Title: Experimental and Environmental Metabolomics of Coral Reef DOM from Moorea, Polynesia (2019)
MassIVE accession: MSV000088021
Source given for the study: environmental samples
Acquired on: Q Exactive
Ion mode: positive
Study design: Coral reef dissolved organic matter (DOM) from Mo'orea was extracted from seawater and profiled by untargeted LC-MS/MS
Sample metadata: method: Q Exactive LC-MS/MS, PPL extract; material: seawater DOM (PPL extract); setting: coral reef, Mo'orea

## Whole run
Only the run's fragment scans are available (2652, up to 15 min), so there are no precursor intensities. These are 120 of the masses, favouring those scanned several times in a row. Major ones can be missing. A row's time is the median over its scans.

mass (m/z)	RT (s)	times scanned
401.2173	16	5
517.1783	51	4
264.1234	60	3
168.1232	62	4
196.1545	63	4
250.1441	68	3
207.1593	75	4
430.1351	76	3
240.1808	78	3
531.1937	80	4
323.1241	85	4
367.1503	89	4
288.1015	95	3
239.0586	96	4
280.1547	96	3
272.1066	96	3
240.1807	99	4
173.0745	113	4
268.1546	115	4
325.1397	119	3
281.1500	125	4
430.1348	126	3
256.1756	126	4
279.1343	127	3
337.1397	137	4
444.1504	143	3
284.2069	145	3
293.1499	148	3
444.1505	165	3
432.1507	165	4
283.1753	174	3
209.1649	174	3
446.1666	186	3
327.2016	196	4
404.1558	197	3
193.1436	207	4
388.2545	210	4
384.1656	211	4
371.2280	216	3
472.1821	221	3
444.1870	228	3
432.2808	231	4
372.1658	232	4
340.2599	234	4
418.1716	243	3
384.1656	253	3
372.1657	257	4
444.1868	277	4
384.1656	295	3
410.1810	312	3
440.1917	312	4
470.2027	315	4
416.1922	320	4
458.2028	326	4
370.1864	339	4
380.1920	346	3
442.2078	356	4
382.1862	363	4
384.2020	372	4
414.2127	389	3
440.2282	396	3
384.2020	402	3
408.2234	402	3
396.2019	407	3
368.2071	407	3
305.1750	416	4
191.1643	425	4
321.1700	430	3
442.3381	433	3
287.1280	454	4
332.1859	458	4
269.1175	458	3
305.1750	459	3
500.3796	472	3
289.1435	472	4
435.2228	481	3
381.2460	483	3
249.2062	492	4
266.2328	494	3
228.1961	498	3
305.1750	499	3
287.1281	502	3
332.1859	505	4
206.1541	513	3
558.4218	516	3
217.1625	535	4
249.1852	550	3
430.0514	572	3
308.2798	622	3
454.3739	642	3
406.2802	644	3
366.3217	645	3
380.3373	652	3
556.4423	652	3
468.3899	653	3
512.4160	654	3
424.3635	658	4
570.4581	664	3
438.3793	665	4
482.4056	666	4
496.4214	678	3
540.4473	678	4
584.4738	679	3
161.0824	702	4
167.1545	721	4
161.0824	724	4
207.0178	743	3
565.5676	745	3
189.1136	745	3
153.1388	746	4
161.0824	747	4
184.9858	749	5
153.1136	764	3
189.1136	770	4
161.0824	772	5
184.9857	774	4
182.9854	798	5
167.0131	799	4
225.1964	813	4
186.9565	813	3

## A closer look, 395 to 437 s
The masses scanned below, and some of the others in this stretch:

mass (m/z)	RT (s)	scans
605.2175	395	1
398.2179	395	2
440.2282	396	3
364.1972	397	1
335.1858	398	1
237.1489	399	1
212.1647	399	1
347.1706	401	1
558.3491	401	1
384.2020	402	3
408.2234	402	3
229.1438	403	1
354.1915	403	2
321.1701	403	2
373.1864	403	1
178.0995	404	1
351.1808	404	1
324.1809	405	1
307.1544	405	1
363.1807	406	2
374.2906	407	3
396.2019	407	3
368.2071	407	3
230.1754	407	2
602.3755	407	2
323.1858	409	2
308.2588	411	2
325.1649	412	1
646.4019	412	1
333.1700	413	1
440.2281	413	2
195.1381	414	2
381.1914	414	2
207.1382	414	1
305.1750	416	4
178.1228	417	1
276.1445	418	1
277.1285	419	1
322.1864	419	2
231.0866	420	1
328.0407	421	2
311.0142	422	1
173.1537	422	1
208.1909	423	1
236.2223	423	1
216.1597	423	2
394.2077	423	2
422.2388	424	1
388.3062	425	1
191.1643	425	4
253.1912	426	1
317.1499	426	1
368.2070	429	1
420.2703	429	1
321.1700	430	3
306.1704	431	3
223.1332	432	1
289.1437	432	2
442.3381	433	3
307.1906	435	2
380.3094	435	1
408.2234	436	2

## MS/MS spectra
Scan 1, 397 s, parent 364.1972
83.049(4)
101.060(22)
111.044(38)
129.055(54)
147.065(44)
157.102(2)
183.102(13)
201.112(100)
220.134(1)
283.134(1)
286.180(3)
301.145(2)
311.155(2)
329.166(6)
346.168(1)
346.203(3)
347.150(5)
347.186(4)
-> Tentatively 6-[4-(5-carboxypentanoyloxy)butoxy]-6-oxohexanoic acid, O=C(O)CCCCC(=O)OCCCCOC(=O)CCCCC(=O)O or a related isomer (C16H26O8, [M+NH4]+).
Candidates for C16H26O8 [M+NH4]+, with the chance of each: 6-[4-(5-carboxypentanoyloxy)butoxy]-6-oxohexanoic acid, O=C(O)CCCCC(=O)OCCCCOC(=O)CCCCC(=O)O: 0.41 | 6-[3-(5-carboxypentanoyloxy)butoxy]-6-oxohexanoic acid, CC(CCOC(=O)CCCCC(=O)O)OC(=O)CCCCC(=O)O: 0.15 | something else: 0.44
Peaks: m/z 201.112 C10H17O4+ loss of C6H13NO4 | m/z 183.102 C10H15O3+ loss of C6H15NO5 | m/z 147.065 C6H11O4+ | m/z 129.055 C6H9O3+ | m/z 111.044 C6H7O2+ | m/z 101.060 C5H9O2+ | m/z 83.049 C5H7O+

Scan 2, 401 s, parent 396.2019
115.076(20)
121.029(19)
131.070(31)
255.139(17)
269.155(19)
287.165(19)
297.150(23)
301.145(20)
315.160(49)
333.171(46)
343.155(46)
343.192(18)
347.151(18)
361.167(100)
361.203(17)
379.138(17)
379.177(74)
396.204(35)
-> Likely formula C20H26O7 ([M+NH4]+, ion C20H30NO7+).

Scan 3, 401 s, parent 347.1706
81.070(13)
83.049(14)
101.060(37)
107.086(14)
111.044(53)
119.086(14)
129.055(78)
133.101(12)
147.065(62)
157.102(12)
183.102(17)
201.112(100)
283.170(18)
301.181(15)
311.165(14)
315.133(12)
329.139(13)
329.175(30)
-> Comes out with scan 1, and the two masses fit one molecule, C16H26O8, as [M+NH4]+ there and [M+H]+ here. The ion is then C16H27O8+.
Candidates for C16H26O8 [M+H]+, with the chance of each: 6-[4-(5-carboxypentanoyloxy)butoxy]-6-oxohexanoic acid, O=C(O)CCCCC(=O)OCCCCOC(=O)CCCCC(=O)O: 0.18 | 6-[3-(5-carboxypentanoyloxy)butoxy]-6-oxohexanoic acid, CC(CCOC(=O)CCCCC(=O)O)OC(=O)CCCCC(=O)O: 0.05 | something else: 0.77
Peaks: m/z 201.112 C10H17O4+ loss of C6H10O4 | m/z 183.102 C10H15O3+ loss of C6H12O5 | m/z 157.102 C12H13+ | m/z 147.065 C6H11O4+ | m/z 133.101 C10H13+ | m/z 129.055 C6H9O3+ | m/z 119.086 C9H11+ | m/z 111.044 C6H7O2+ | m/z 107.086 C8H11+ | m/z 101.060 C5H9O2+ | m/z 83.049 C5H7O+ | m/z 81.070 C6H9+

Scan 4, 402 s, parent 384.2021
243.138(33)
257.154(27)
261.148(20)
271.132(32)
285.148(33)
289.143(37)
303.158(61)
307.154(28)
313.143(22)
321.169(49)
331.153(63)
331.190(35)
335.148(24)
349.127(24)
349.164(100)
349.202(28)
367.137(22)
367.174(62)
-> Likely formula C19H26O7 ([M+NH4]+, ion C19H30NO7+).

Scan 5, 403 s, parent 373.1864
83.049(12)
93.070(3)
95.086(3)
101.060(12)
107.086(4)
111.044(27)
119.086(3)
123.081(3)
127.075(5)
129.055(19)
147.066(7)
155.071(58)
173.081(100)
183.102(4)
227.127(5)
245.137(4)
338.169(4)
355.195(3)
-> Likely formula C18H28O8 ([M+H]+, ion C18H29O8+).
Candidates for C18H28O8 [M+H]+, with the chance of each: O=C1CCCCC(=O)OCCOC(=O)CCCCC(=O)OCCCCO1 (in silico): 0.12 | O=C1CCCCC(=O)OCCCCOC(=O)CCC(=O)OCCCCO1 (in silico): 0.03 | something else: 0.85
Peaks: m/z 183.102 C10H15O3+ loss of C8H14O5 | m/z 173.081 C8H13O4+ | m/z 155.071 C8H11O3+ | m/z 147.066 C6H11O4+ | m/z 129.055 C6H9O3+ | m/z 127.075 C7H11O2+ | m/z 111.044 C6H7O2+ | m/z 101.060 C5H9O2+ | m/z 83.049 C5H7O+

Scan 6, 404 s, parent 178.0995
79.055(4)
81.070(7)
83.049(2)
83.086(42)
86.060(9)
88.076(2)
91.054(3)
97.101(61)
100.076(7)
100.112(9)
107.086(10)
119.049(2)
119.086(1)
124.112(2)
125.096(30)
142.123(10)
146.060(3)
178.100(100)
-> Tentatively 8-chlorooctanamide, NC(=O)CCCCCCCCl (C8H16ClNO, [M+H]+).
Candidates for C8H16ClNO [M+H]+, with the chance of each: 8-chlorooctanamide, NC(=O)CCCCCCCCl: 0.64 | something else: 0.36
Peaks: m/z 178.100 precursor | m/z 142.123 C8H16NO+ loss of HCl | m/z 100.112 C6H14N+ loss of C2H3ClO | m/z 100.076 C5H10NO+ loss of C3H7Cl | m/z 97.101 C7H13+ loss of CH4ClNO | m/z 86.060 C4H8NO+ loss of C4H9Cl | m/z 83.086 C6H11+ loss of C2H6ClNO | m/z 81.070 C6H9+ | m/z 79.055 C6H7+

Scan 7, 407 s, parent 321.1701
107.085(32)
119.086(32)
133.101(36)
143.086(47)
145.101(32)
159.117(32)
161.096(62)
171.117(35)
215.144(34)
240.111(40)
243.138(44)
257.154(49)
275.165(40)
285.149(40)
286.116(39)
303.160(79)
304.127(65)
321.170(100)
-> Likely formula C18H24O5 ([M+H]+, ion C18H25O5+).
Peaks: m/z 321.170 precursor | m/z 303.160 C18H23O4+ loss of H2O | m/z 285.149 C18H21O3+ loss of 2 H2O | m/z 275.165 C17H23O3+ loss of CH2O2 | m/z 257.154 C17H21O2+ loss of CH2O2 + H2O | m/z 243.138 C16H19O2+ loss of C2H6O3 | m/z 171.117 C13H15+ loss of C5H10O5 | m/z 161.096 C11H13O+ loss of C7H12O4 | m/z 159.117 C12H15+ loss of C6H10O5 | m/z 145.101 C11H13+ loss of C7H12O5 | m/z 143.086 C11H11+ loss of C7H14O5 | m/z 133.101 C10H13+ loss of C8H12O5 | m/z 119.086 C9H11+ | m/z 107.085 C8H11+

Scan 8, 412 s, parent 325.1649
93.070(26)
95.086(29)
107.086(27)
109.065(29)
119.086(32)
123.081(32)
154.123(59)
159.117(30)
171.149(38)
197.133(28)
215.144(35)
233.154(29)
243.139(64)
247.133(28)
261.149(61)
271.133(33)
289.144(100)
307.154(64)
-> Likely formula C17H24O6 ([M+H]+, ion C17H25O6+).
Peaks: m/z 307.154 C17H23O5+ loss of H2O | m/z 289.144 C17H21O4+ loss of 2 H2O | m/z 271.133 C17H19O3+ loss of 3 H2O | m/z 261.149 C16H21O3+ loss of CH2O2 + H2O | m/z 247.133 C15H19O3+ loss of C2H6O3 | m/z 243.139 C16H19O2+ | m/z 233.154 C15H21O2+ loss of C2H4O4 | m/z 215.144 C15H19O+ loss of C2H6O5 | m/z 197.133 C15H17+ | m/z 159.117 C12H15+ loss of C5H10O6 | m/z 123.081 C8H11O+ | m/z 119.086 C9H11+ | m/z 109.065 C7H9O+ | m/z 107.086 C8H11+ | m/z 95.086 C7H11+ | m/z 93.070 C7H9+

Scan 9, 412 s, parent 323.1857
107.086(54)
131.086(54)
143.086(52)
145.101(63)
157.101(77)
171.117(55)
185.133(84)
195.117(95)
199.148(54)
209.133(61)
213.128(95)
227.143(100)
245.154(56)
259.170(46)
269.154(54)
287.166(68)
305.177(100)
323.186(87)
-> Likely formula C18H26O5 ([M+H]+, ion C18H27O5+).
Peaks: m/z 323.186 precursor | m/z 269.154 C18H21O2+ loss of 3 H2O | m/z 259.170 C17H23O2+ loss of CH2O2 + H2O | m/z 245.154 C16H21O2+ loss of C2H6O3 | m/z 227.143 C16H19O+ | m/z 213.128 C15H17O+ | m/z 209.133 C16H17+ | m/z 199.148 C15H19+ loss of C3H8O5 | m/z 195.117 C15H15+ | m/z 185.133 C14H17+ loss of C4H10O5 | m/z 171.117 C13H15+ loss of C5H12O5 | m/z 157.101 C12H13+ loss of C6H14O5 | m/z 145.101 C11H13+ loss of C7H14O5 | m/z 143.086 C11H11+ loss of C7H16O5 | m/z 131.086 C10H11+ loss of C8H16O5 | m/z 107.086 C8H11+

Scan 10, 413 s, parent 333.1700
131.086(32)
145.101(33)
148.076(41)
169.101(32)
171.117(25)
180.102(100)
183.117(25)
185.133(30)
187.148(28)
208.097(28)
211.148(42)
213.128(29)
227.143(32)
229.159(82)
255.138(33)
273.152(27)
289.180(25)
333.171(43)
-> Composition C19H25O5+; not identified further.
Peaks: m/z 333.171 precursor | m/z 289.180 C18H25O3+ loss of CO2 | m/z 255.138 C17H19O2+ loss of C2H6O3 | m/z 229.159 C16H21O+ loss of C3H4O4 | m/z 227.143 C16H19O+ loss of C3H6O4 | m/z 213.128 C15H17O+ loss of C4H8O4 | m/z 211.148 C16H19+ loss of C3H6O5 | m/z 187.148 C14H19+ loss of C5H6O5 | m/z 185.133 C14H17+ loss of C5H8O5 | m/z 183.117 C14H15+ loss of C5H10O5 | m/z 171.117 C13H15+ loss of C6H10O5 | m/z 169.101 C13H13+ loss of C6H12O5 | m/z 145.101 C11H13+ loss of C8H12O5 | m/z 131.086 C10H11+

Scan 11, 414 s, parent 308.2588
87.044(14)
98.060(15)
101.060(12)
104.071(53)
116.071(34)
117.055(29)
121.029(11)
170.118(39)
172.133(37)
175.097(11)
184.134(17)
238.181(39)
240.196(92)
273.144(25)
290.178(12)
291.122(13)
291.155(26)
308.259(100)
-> Tentative composition C19H34NO2+.
Peaks: m/z 308.259 precursor | m/z 240.196 C14H26NO2+ loss of C5H8 | m/z 238.181 C14H24NO2+ loss of C5H10 | m/z 184.134 C10H18NO2+ loss of C9H16 | m/z 172.133 C9H18NO2+ loss of C10H16 | m/z 170.118 C9H16NO2+ loss of C10H18 | m/z 121.029 C7H5O2+ | m/z 116.071 C5H10NO2+ loss of C14H24 | m/z 104.071 C4H10NO2+ | m/z 101.060 C5H9O2+ | m/z 98.060 C5H8NO+ | m/z 87.044 C4H7O2+

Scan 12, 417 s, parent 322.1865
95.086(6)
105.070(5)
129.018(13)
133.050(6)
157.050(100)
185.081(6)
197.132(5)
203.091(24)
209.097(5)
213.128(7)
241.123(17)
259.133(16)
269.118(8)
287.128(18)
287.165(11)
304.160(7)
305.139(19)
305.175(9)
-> Tentative composition C14H28NO7+.
Peaks: m/z 203.091 C9H15O5+ loss of C5H13NO2 | m/z 157.050 C7H9O4+ | m/z 133.050 C5H9O4+ loss of C9H19NO3 | m/z 129.018 C5H5O4+ | m/z 105.070 C8H9+ | m/z 95.086 C7H11+

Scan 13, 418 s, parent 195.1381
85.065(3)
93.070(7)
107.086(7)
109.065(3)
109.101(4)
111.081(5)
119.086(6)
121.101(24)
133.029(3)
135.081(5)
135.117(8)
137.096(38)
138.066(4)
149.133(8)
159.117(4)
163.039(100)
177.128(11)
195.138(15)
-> Composition C12H19O2+; not identified further. Some main peaks are unassigned, so the spectrum may be mixed.

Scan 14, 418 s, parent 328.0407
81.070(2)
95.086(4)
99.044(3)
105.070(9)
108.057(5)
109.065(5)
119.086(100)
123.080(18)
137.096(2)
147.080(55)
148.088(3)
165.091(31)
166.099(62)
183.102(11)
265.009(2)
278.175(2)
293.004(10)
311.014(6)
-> Precursor loses H2O + NH3 to 293.004. Low-mass fragments fit 123.080 C8H11O+, 119.086 C9H11+, 105.070 C8H9+. Ranked ion formulas (unconfirmed): C14H15ClNO4S+ 0.40. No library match.

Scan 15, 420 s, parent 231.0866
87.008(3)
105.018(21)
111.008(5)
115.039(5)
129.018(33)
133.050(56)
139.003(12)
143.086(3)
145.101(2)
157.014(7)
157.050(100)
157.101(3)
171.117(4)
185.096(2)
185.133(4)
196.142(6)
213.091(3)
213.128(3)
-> Likely formula C10H14O6 ([M+H]+, ion C10H15O6+).
Candidates, with the chance of each: 5-ethoxy-3-ethoxycarbonyl-3-hydroxy-5-oxopentanoic acid, CCOC(=O)CC(O)(CC(=O)O)C(=O)OCC as [M+H-H2O]+: 0.07 | CCOC(=O)CC(=O)CC(=O)C(=O)OCC as [M+H]+ (in silico): 0.06 | CCOC(=O)CC(O)(CC(=O)OCC)C(=O)O as [M+H-H2O]+: 0.05 | something else: 0.82
Peaks: m/z 157.050 C7H9O4+ loss of C3H6O2 | m/z 157.014 C6H5O5+ loss of C4H10O | m/z 133.050 C5H9O4+ loss of C5H6O2 | m/z 129.018 C5H5O4+ loss of C5H10O2 | m/z 115.039 C5H7O3+ loss of C5H8O3 | m/z 111.008 C5H3O3+ loss of C5H12O3 | m/z 105.018 C3H5O4+ loss of C7H10O2

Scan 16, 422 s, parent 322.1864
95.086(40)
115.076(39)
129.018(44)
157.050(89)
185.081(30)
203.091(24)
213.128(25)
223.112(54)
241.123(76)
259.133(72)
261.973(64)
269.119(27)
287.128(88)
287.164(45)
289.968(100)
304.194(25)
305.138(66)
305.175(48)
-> Composition C14H28NO7+; not identified further. This scan alone may not settle the call. Some main peaks are unassigned, so the spectrum may be mixed.

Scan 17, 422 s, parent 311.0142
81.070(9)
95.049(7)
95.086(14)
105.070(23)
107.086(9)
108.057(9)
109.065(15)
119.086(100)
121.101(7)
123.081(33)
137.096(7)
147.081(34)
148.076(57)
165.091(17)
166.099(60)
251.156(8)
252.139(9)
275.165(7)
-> Low-mass fragments fit 109.065 C7H9O+, 107.086 C8H11+, 105.070 C8H9+, 95.086 C7H11+, 95.049 C6H7O+, 81.070 C6H9+. Formula: undetermined. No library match.

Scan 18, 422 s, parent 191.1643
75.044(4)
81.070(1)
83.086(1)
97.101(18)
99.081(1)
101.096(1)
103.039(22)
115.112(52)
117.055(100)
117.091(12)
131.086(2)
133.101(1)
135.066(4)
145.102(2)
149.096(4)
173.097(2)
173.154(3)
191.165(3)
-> Tentative composition C10H23O3+.

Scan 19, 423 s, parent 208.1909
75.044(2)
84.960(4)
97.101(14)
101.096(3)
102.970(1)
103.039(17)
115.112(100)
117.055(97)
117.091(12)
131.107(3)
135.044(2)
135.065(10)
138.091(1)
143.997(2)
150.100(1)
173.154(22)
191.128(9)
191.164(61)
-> Likely formula C10H22O3 ([M+NH4]+, ion C10H26NO3+). Class: Organooxygen compounds.
Candidates for C10H22O3 [M+NH4]+, with the chance of each: 1-(1-butoxypropan-2-yloxy)propan-2-ol, CCCCOCC(C)OCC(C)O: 0.17 | something else: 0.83
Peaks: m/z 191.164 C10H23O3+ loss of NH3 | m/z 173.154 C10H21O2+ loss of H2O + NH3 | m/z 115.112 C7H15O+ | m/z 97.101 C7H13+

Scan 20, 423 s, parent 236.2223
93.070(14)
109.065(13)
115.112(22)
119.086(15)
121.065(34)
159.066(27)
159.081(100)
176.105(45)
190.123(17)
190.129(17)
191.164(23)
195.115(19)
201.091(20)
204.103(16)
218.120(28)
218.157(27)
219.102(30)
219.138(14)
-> Precursor loses C2H7N to 191.164. Formula: undetermined. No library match.

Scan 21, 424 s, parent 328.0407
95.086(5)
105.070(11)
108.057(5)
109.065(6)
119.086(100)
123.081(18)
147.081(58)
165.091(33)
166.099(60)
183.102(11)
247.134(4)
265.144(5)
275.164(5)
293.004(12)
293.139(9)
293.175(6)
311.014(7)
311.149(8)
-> Precursor loses H2O + NH3 to 293.004. Low-mass fragments fit 123.081 C8H11O+, 119.086 C9H11+, 109.065 C7H9O+, 105.070 C8H9+. Ranked ion formulas (unconfirmed): C14H15ClNO4S+ 0.41. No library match.

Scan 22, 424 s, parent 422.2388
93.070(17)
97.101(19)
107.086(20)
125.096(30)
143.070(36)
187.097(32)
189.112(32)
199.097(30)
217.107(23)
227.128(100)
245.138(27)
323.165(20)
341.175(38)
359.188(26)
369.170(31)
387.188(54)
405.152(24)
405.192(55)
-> Likely formula C19H32O9 ([M+NH4]+, ion C19H36NO9+). This scan alone may not settle the call.
Peaks: m/z 227.128 C12H19O4+ loss of C7H17NO5 | m/z 217.107 C10H17O5+ | m/z 199.097 C10H15O4+ | m/z 189.112 C9H17O4+ | m/z 187.097 C9H15O4+ | m/z 143.070 C7H11O3+ | m/z 125.096 C8H13O+ | m/z 107.086 C8H11+ | m/z 97.101 C7H13+ | m/z 93.070 C7H9+

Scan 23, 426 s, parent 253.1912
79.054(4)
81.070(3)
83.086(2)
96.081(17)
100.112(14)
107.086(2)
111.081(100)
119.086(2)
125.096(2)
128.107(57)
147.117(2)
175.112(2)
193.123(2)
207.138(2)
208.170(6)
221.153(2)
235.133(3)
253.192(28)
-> Likely formula C14H24N2O2 ([M+H]+, ion C14H25N2O2+).
Peaks: m/z 253.192 precursor | m/z 208.170 C13H22NO+ loss of CH3NO | m/z 128.107 C7H14NO+ loss of C7H11NO | m/z 111.081 C7H11O+ loss of C7H14N2O | m/z 100.112 C6H14N+ loss of C8H11NO2 | m/z 96.081 C6H10N+ loss of C8H15NO2 | m/z 79.054 C6H7+ loss of C8H18N2O2

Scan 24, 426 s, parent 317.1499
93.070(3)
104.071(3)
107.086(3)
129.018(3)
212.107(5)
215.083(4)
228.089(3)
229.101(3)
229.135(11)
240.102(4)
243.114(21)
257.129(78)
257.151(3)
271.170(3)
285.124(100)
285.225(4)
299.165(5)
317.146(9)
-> Likely formula C17H20N2O4 ([M+H]+, ion C17H21N2O4+).
Peaks: m/z 317.146 precursor | m/z 285.124 C16H17N2O3+ loss of CH4O | m/z 257.129 C15H17N2O2+ loss of C2H4O2 | m/z 243.114 C14H15N2O2+ loss of C3H6O2 | m/z 212.107 C14H14NO+ loss of C3H7NO3

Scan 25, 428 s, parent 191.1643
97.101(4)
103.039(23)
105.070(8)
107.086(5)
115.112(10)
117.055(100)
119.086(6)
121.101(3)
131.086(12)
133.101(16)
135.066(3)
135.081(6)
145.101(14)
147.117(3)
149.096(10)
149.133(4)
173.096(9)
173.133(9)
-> Comes out with scan 19, and together they fit one molecule, C10H22O3, as [M+NH4]+ there and [M+H]+ here. That would make the ion C10H23O3+.

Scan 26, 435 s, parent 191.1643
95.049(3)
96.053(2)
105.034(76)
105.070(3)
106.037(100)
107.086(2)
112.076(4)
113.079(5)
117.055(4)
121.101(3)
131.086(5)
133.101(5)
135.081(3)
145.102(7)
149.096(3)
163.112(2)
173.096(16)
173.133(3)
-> Elutes with scan 19, and together they fit one molecule, C10H22O3, as [M+NH4]+ there and [M+H]+ here. So this ion is probably C10H23O3+.

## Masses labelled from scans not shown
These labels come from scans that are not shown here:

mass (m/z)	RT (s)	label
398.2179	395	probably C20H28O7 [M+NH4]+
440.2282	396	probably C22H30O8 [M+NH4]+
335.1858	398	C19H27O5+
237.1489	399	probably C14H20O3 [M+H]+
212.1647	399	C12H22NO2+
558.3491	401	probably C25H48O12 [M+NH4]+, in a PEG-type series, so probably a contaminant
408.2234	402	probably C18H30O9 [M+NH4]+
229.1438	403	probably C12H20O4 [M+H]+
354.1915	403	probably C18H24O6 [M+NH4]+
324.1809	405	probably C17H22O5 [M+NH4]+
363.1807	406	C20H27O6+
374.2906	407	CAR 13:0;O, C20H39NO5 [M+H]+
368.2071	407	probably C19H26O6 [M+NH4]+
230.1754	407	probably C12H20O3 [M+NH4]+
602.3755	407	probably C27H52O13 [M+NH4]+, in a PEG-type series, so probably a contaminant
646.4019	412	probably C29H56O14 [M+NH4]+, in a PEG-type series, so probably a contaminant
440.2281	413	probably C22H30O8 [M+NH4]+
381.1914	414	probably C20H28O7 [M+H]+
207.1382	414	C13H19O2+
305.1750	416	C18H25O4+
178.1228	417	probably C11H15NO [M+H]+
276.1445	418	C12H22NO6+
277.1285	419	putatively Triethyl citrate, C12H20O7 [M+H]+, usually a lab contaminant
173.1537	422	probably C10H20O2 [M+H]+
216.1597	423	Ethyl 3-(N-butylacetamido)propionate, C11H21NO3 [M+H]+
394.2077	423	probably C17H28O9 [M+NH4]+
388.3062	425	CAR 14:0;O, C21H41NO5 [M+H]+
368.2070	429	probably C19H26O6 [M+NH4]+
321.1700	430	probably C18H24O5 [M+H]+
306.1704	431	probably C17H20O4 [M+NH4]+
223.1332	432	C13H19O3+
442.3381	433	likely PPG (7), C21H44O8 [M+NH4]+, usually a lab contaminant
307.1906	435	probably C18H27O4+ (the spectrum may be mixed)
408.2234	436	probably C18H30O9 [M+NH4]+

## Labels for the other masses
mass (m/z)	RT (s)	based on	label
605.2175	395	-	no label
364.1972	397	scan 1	tentatively 6-[4-(5-carboxypentanoyloxy)butoxy]-6-oxohexanoic acid or an isomer, C16H26O8 [M+NH4]+, usually a lab contaminant
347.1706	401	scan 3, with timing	probably [M+H]+ of the molecule that gives 364.1972 (C16H26O8), usually a lab contaminant
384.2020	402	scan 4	probably C19H26O7 [M+NH4]+
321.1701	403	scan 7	probably C18H24O5 [M+H]+
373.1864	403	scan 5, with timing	probably [M+H-H2O]+ of the molecule that gives 408.2234 (C18H30O9)
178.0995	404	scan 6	tentatively 8-chlorooctanamide, C8H16ClNO [M+H]+
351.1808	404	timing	probably [M+H]+ of the molecule that gives 368.2071 (C19H26O6)
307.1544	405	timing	probably [M+H]+ of the molecule that gives 324.1809 (C17H22O5)
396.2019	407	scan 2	probably C20H26O7 [M+NH4]+
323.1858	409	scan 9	probably C18H26O5 [M+H]+
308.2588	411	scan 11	tentatively C19H34NO2+
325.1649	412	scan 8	probably C17H24O6 [M+H]+
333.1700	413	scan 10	C19H25O5+
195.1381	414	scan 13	probably C12H19O2+ (the spectrum may be mixed)
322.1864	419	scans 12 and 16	tentatively C14H28NO7+
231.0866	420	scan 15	probably C10H14O6 [M+H]+
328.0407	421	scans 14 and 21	no label
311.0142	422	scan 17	no label
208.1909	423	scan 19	probably C10H22O3 [M+NH4]+
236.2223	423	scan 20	no label
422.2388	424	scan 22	probably C19H32O9 [M+NH4]+
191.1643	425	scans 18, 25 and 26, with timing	probably [M+H]+ of the molecule that gives 208.1909 (C10H22O3)
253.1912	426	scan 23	probably C14H24N2O2 [M+H]+
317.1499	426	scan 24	probably C17H20N2O4 [M+H]+
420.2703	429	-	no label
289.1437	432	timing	probably [M+H]+ of the molecule that gives 306.1704 (C17H20O4)
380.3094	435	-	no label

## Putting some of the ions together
- At 397 s, 2 masses probably come from one molecule, tentatively 6-[4-(5-carboxypentanoyloxy)butoxy]-6-oxohexanoic acid or an isomer (C16H26O8), usually a lab contaminant: 364.1972 [M+NH4]+ and 347.1706 [M+H]+.
- At 402 s, 2 masses probably come from one molecule, C18H30O9: 408.2234 [M+NH4]+ and 373.1864 [M+H-H2O]+.
- At 405 s, 2 masses probably come from one molecule, C17H22O5: 324.1809 [M+NH4]+ and 307.1544 [M+H]+.
- At 407 s, 2 masses probably come from one molecule, C19H26O6: 368.2071 [M+NH4]+ and 351.1808 [M+H]+.
- At 423 s, 2 masses probably come from one molecule, C10H22O3: 208.1909 [M+NH4]+ and 191.1643 [M+H]+.
- At 431 s, 2 masses probably come from one molecule, C17H20O4: 306.1704 [M+NH4]+ and 289.1437 [M+H]+.